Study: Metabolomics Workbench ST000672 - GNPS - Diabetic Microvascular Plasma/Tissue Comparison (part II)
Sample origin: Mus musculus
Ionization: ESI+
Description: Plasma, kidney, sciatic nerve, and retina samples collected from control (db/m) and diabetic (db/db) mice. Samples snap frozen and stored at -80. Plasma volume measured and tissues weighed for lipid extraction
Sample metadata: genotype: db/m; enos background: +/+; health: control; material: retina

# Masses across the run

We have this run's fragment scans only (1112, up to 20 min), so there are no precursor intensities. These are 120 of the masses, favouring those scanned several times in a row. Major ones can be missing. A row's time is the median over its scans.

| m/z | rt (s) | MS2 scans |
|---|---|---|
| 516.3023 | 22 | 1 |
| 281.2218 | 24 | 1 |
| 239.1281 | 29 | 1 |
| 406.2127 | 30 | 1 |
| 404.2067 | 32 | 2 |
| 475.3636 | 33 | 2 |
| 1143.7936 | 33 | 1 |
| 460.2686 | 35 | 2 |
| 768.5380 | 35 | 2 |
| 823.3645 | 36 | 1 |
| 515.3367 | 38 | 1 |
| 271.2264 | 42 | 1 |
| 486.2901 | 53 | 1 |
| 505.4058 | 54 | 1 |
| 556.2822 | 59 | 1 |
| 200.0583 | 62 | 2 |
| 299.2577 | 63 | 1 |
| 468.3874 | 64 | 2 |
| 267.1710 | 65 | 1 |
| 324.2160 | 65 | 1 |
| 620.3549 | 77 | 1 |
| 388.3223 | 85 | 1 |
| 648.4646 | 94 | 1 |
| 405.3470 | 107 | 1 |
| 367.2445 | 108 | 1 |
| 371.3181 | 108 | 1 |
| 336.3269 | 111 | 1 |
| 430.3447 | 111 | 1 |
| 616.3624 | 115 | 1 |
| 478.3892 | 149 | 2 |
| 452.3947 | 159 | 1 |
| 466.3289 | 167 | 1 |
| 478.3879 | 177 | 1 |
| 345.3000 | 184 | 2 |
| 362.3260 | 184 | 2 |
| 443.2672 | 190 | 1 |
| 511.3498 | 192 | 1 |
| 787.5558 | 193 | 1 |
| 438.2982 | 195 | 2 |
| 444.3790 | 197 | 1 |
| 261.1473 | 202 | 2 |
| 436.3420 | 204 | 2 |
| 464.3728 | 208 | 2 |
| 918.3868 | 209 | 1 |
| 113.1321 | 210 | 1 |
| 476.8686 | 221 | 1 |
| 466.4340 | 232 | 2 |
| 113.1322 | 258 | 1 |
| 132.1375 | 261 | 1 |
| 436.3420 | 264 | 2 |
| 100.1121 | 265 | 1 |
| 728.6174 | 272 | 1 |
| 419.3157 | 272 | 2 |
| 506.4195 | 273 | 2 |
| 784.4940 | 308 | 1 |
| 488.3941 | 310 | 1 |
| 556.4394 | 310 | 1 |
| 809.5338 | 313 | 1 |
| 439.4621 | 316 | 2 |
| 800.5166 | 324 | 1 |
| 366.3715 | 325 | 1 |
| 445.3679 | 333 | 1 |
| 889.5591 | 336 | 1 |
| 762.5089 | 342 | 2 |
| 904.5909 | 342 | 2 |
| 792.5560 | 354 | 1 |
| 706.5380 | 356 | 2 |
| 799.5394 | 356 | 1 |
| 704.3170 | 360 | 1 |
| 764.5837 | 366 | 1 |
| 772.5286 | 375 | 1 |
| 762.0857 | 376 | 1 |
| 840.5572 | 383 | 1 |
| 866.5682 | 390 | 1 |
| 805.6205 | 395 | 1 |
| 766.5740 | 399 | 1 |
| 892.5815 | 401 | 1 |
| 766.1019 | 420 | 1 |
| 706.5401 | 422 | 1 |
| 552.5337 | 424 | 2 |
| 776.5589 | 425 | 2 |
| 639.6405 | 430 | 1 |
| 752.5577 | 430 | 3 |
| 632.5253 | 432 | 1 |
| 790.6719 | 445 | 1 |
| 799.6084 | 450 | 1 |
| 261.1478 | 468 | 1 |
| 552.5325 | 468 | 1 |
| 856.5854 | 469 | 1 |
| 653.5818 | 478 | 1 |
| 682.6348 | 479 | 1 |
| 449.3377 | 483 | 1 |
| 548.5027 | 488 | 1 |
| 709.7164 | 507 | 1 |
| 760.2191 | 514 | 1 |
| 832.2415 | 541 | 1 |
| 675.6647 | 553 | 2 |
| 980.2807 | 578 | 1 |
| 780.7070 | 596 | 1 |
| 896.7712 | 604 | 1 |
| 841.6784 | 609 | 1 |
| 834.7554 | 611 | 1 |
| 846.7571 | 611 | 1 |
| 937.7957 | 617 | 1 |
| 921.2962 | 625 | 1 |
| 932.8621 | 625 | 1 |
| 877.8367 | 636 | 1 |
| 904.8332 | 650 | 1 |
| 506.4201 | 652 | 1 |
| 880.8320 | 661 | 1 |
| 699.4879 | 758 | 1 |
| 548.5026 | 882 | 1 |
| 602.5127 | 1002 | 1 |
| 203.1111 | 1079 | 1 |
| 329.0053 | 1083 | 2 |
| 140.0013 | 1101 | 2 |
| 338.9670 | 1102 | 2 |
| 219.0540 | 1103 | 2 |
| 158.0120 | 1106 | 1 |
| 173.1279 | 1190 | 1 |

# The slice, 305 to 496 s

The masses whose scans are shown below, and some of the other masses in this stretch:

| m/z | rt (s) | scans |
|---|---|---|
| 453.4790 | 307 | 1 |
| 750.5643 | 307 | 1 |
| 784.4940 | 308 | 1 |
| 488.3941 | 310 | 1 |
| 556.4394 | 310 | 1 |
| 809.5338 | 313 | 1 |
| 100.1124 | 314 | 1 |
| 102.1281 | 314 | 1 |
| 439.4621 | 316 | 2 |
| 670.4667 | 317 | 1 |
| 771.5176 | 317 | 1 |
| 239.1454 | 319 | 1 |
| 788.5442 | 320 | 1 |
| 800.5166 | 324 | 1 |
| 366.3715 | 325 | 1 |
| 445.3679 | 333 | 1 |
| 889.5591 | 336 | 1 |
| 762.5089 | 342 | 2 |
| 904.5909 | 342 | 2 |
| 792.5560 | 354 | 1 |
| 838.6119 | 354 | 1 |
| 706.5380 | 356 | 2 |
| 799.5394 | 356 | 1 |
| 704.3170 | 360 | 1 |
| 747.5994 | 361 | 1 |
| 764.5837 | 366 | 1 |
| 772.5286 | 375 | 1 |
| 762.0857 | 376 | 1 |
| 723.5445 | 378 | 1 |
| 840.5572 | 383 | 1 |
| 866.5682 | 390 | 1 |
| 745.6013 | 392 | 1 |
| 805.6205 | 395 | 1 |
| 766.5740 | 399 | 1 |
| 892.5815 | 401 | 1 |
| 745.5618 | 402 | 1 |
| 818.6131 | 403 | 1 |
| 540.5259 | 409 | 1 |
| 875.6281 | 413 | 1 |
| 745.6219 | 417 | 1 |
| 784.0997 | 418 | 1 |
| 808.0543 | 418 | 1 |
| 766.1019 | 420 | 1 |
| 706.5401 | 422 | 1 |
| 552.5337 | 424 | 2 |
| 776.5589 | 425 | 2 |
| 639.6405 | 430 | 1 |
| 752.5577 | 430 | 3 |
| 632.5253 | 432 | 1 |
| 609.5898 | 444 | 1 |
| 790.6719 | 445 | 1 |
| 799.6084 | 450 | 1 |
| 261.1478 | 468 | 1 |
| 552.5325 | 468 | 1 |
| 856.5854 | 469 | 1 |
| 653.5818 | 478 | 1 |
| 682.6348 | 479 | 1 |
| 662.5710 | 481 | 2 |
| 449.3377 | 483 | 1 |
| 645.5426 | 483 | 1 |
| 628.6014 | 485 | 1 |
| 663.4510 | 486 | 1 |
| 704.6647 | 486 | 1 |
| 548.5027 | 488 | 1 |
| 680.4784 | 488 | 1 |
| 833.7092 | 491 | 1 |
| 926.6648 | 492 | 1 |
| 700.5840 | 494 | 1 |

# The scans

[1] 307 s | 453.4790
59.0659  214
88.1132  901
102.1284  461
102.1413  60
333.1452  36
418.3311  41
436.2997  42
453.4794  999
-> Best ion formula, uncertain: C29H61N2O+.
Assigned peaks:
453.4794 precursor
102.1284 C6H16N+
88.1132 C5H14N+

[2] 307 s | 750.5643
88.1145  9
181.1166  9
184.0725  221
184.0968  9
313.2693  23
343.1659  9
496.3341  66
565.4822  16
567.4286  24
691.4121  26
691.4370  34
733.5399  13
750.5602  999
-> Likely formula C40H80NO9P ([M+H]+, ion C40H81NO9P+). Likely class: Glycerophospholipids. This scan alone may not settle the call.
Assigned peaks:
750.5602 precursor
733.5399 C40H78O9P+
565.4822 C35H65O5+
343.1659 C17H28O5P+
184.0968 C9H14NO3+
184.0725 C5H15NO4P+

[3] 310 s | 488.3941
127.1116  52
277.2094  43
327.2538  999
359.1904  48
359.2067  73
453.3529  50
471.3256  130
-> Best ion formula, uncertain: C27H54NO6+.
Assigned peaks:
327.2538 C19H35O4+
127.1116 C8H15O+

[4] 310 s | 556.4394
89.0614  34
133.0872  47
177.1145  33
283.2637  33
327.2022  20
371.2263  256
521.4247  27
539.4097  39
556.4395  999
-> Tentatively Octaethylene glycol monododecyl ether, CCCCCCCCCCCCOCCOCCOCCOCCOCCOCCOCCOCCO or a related isomer (C28H58O9, [M+NH4]+). Likely class: Organooxygen compounds.
Assigned peaks:
556.4395 precursor
371.2263 C16H35O9+
327.2022 C14H31O8+
283.2637 C18H35O2+
177.1145 C11H15NO+•
Chance of each structure for C28H58O9 [M+NH4]+:
Octaethylene glycol monododecyl ether, CCCCCCCCCCCCOCCOCCOCCOCCOCCOCCOCCOCCO: 0.41
none of these: 0.59

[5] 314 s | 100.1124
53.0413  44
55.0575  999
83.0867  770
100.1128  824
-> Ion formula C6H14N+; adduct and structure open.

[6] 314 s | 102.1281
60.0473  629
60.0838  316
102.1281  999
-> Best ion formula, uncertain: C6H16N+.

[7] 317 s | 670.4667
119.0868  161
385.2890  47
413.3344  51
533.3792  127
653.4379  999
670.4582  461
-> Likely formula C40H60O7 ([M+NH4]+, ion C40H64NO7+).
Assigned peaks:
653.4379 C40H61O7+

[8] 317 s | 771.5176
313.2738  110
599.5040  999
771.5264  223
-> Likely formula C42H75O10P ([M+H]+, ion C42H76O10P+). Likely class: Glycerophospholipids.
Assigned peaks:
599.5040 C39H67O4+
313.2738 C19H37O3+

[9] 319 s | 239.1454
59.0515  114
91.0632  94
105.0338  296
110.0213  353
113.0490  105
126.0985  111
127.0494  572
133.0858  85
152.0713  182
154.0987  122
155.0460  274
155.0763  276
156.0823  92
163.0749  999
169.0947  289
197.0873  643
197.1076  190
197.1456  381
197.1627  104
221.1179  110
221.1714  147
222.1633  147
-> No confident formula. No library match.

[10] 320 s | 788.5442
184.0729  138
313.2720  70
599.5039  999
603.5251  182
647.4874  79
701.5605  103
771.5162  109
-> Elutes with scan 8, and the two masses fit one molecule, C42H75O10P, as [M+H]+ there and [M+NH4]+ here. PG 36:4, C42H75O10P, [M+NH4]+; phosphatidylglycerol (or its isomer BMP) by its class-specific fragments.
Assigned peaks:
771.5162 C42H76O10P+
647.4874 C39H67O7+
599.5039 C39H67O4+
313.2720 C19H37O3+

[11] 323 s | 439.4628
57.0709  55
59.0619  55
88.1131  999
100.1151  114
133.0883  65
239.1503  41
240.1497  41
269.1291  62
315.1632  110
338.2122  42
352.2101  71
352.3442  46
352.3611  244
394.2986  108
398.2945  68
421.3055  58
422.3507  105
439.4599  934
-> Ion formula C28H59N2O+; adduct and structure open. This scan alone may not settle the call.
Assigned peaks:
439.4599 precursor
88.1131 C5H14N+
57.0709 C4H9+

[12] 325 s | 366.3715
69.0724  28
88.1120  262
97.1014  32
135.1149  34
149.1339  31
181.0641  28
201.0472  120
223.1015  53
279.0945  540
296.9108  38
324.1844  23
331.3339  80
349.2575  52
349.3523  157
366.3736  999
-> Losses from the precursor: H2O + NH3 to 331.3339. Low-mass fragments fit 97.1014 C7H13+, 88.1120 C5H14N+. No confident formula. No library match.

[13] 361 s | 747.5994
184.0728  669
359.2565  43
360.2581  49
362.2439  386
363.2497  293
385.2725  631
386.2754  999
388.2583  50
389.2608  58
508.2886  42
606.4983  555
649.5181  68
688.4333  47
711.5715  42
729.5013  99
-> Best ion formula, uncertain: C41H84N2O7P+.
Assigned peaks:
649.5181 C36H74O7P+
388.2583 C20H39NO4P+
362.2439 C18H37NO4P+
184.0728 C5H15NO4P+

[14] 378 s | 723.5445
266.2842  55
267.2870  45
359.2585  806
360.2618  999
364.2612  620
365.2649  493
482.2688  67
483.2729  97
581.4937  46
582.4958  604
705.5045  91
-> Formula candidates: C41H76N2O6P+ 0.12. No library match.

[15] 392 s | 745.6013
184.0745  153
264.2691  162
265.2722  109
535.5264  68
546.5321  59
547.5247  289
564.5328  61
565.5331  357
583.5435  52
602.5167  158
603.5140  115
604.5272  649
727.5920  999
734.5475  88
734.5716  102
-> A weak lead: HexCer 36:1;O3, C42H81NO9, [M+H]+. The selected precursor is its M+1 isotope peak.

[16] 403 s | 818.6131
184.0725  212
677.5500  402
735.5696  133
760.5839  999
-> Best ion formula, uncertain: C48H85NO7P+.

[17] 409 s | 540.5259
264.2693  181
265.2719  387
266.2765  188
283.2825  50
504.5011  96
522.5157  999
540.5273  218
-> Ion formula C34H68NO3+; adduct and structure open. The selected precursor is its M+2 isotope peak.

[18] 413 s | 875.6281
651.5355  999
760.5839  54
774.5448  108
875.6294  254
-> Best ion formula, uncertain: C50H88N2O8P+. This ion alone may not settle the call.
Assigned peaks:
875.6294 precursor
774.5448 C45H77NO7P+

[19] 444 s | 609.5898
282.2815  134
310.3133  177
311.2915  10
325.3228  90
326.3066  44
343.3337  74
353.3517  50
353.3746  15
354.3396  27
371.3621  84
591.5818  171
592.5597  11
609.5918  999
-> Likely formula C38H76N2O3 ([M+H]+, ion C38H77N2O3+). Likely class: Fatty Acyls.
Assigned peaks:
609.5918 precursor
591.5818 C38H75N2O2+
371.3621 C22H47N2O2+
353.3517 C22H45N2O+
343.3337 C20H43N2O2+
326.3066 C20H40NO2+
325.3228 C20H41N2O+

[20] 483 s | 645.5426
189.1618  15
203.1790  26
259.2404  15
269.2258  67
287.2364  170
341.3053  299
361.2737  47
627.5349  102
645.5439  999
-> Best ion formula, uncertain: C41H73O5+.
Assigned peaks:
645.5439 precursor
627.5349 C41H71O4+
361.2737 C23H37O3+
341.3053 C21H41O3+
287.2364 C20H31O+
269.2258 C20H29+
259.2404 C19H31+
203.1790 C15H23+

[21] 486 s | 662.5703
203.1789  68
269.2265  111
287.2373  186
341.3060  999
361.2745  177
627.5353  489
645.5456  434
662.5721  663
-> The fragments point to diacylglycerol: DG 18:0_20:4, C41H72O5, [M+NH4]+.
Assigned peaks:
662.5721 precursor
645.5456 C41H73O5+
627.5353 C41H71O4+
361.2745 C23H37O3+
341.3060 C21H41O3+
287.2373 C20H31O+
269.2265 C20H29+
203.1789 C15H23+

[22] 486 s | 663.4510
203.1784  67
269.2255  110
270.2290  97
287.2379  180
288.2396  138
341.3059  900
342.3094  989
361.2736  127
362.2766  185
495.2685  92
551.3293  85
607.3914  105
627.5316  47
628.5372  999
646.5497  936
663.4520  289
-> Best ion formula, uncertain: C42H64O4P+.

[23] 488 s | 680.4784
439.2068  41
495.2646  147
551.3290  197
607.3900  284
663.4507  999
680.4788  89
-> [M+NH4]+ of C42H63O4P; probably Tris(2,4-di-tert-butylphenyl)phosphate, CC(C)(C)c1ccc(OP(=O)(Oc2ccc(C(C)(C)C)cc2C(C)(C)C)Oc2ccc(C(C)(C)C)cc2C(C)(C)C)c(C(C)(C)C)c1 or a near isomer. Likely class: Organic phosphoric acids and derivatives.
Assigned peaks:
680.4788 precursor
663.4507 C42H64O4P+
607.3900 C38H56O4P+
551.3290 C34H48O4P+
495.2646 C30H40O4P+
Chance of each structure for C42H63O4P [M+NH4]+:
Tris(2,4-di-tert-butylphenyl)phosphate, CC(C)(C)c1ccc(OP(=O)(Oc2ccc(C(C)(C)C)cc2C(C)(C)C)Oc2ccc(C(C)(C)C)cc2C(C)(C)C)c(C(C)(C)C)c1: 0.37
tris(3,5-ditert-butylphenyl) phosphate, CC(C)(C)c1cc(OP(=O)(Oc2cc(C(C)(C)C)cc(C(C)(C)C)c2)Oc2cc(C(C)(C)C)cc(C(C)(C)C)c2)cc(C(C)(C)C)c1: 0.04
none of these: 0.59

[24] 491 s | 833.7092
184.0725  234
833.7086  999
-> Probably PC O-39:1, C47H94NO7P, as [M+NH4]+. This scan alone may not settle the call.
Assigned peaks:
833.7086 precursor
184.0725 C5H15NO4P+

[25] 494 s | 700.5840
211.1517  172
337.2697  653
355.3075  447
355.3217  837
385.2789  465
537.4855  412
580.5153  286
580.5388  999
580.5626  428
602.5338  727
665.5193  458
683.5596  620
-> Losses from the precursor: NH3 to 683.5596. Formula candidates: C39H78N3O7+ 0.42. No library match.

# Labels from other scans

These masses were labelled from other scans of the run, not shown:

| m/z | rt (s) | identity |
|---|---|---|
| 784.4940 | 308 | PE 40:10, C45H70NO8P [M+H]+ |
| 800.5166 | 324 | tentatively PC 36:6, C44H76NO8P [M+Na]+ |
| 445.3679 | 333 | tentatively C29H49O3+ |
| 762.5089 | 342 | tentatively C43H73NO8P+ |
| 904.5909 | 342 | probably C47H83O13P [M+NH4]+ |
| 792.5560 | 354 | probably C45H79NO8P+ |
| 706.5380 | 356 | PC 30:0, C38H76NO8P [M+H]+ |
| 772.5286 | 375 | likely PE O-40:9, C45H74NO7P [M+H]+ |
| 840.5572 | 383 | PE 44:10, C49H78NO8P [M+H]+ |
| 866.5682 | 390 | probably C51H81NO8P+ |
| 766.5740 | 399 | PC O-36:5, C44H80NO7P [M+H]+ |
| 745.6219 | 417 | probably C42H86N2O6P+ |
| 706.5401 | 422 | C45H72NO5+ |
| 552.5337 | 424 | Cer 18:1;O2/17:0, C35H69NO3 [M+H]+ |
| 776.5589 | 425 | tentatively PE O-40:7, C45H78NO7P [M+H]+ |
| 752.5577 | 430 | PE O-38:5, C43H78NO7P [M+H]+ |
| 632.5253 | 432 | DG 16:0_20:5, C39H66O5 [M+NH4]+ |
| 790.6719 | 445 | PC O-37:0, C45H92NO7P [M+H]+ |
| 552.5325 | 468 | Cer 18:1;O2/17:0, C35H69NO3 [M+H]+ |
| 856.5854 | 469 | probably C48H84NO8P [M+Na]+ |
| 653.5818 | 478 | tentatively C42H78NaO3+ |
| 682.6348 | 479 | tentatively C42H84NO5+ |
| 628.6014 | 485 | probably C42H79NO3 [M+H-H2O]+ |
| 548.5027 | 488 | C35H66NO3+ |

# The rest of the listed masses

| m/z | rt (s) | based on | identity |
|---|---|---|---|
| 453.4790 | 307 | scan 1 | tentatively C29H61N2O+ |
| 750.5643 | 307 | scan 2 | probably C40H80NO9P [M+H]+ |
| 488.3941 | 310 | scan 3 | tentatively C27H54NO6+ |
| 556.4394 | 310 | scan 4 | tentatively Octaethylene glycol monododecyl ether or an isomer, C28H58O9 [M+NH4]+, usually a lab contaminant |
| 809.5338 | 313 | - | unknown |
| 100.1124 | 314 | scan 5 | probably C6H14N+ |
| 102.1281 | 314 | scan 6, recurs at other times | tentatively C6H16N+ (perhaps background, or a peak's tail) |
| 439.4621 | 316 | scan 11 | probably C28H59N2O+ |
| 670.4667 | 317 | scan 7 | probably C40H60O7 [M+NH4]+ |
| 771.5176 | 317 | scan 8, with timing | probably [M+H]+ of the molecule that gives 788.5442 (PG 36:4 or its isomer BMP) |
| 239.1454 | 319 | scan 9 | unknown |
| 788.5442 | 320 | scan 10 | PG 36:4 or its isomer BMP, C42H75O10P [M+NH4]+ |
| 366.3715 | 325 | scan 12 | unknown |
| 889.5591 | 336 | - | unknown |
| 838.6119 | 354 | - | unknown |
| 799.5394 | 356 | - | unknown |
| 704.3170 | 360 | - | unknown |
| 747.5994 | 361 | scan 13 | tentatively C41H84N2O7P+ |
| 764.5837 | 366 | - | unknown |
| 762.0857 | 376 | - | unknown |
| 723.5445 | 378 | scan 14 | unknown |
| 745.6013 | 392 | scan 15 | perhaps an isotope peak of C42H82NO9+ |
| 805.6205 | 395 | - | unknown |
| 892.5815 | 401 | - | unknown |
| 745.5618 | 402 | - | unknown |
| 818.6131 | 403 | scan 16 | tentatively C48H85NO7P+ |
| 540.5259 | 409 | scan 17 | perhaps an isotope peak of C34H68NO3+ |
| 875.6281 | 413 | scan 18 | tentatively C50H88N2O8P+ |
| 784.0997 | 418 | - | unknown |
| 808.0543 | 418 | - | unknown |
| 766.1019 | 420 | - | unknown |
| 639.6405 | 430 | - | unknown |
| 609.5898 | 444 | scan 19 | probably C38H76N2O3 [M+H]+ |
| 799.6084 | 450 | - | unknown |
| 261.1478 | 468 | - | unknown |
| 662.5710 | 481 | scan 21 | DG 18:0_20:4, C41H72O5 [M+NH4]+ |
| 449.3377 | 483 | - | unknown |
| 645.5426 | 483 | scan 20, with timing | probably [M+H]+ of the molecule that gives 662.5710 (DG 18:0_20:4) |
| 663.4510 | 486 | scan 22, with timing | probably [M+H]+ of the molecule that gives 680.4784 (likely Tris(2,4-di-tert-butylphenyl)phosphate or an isomer), usually a lab contaminant |
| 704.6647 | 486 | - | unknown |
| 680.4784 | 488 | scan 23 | likely Tris(2,4-di-tert-butylphenyl)phosphate or an isomer, C42H63O4P [M+NH4]+, usually a lab contaminant |
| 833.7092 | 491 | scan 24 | likely PC O-39:1, C47H94NO7P [M+NH4]+ |
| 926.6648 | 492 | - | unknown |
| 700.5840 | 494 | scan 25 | unknown |

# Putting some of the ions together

- At 320 s, 2 masses probably come from one molecule, PG 36:4 or its isomer BMP (C42H75O10P): 788.5442 [M+NH4]+ and 771.5176 [M+H]+.
- At 481 s, 2 masses probably come from one molecule, DG 18:0_20:4 (C41H72O5): 662.5710 [M+NH4]+ and 645.5426 [M+H]+.
- At 488 s, 2 masses probably come from one molecule, likely Tris(2,4-di-tert-butylphenyl)phosphate or an isomer (C42H63O4P), usually a lab contaminant: 680.4784 [M+NH4]+ and 663.4510 [M+H]+.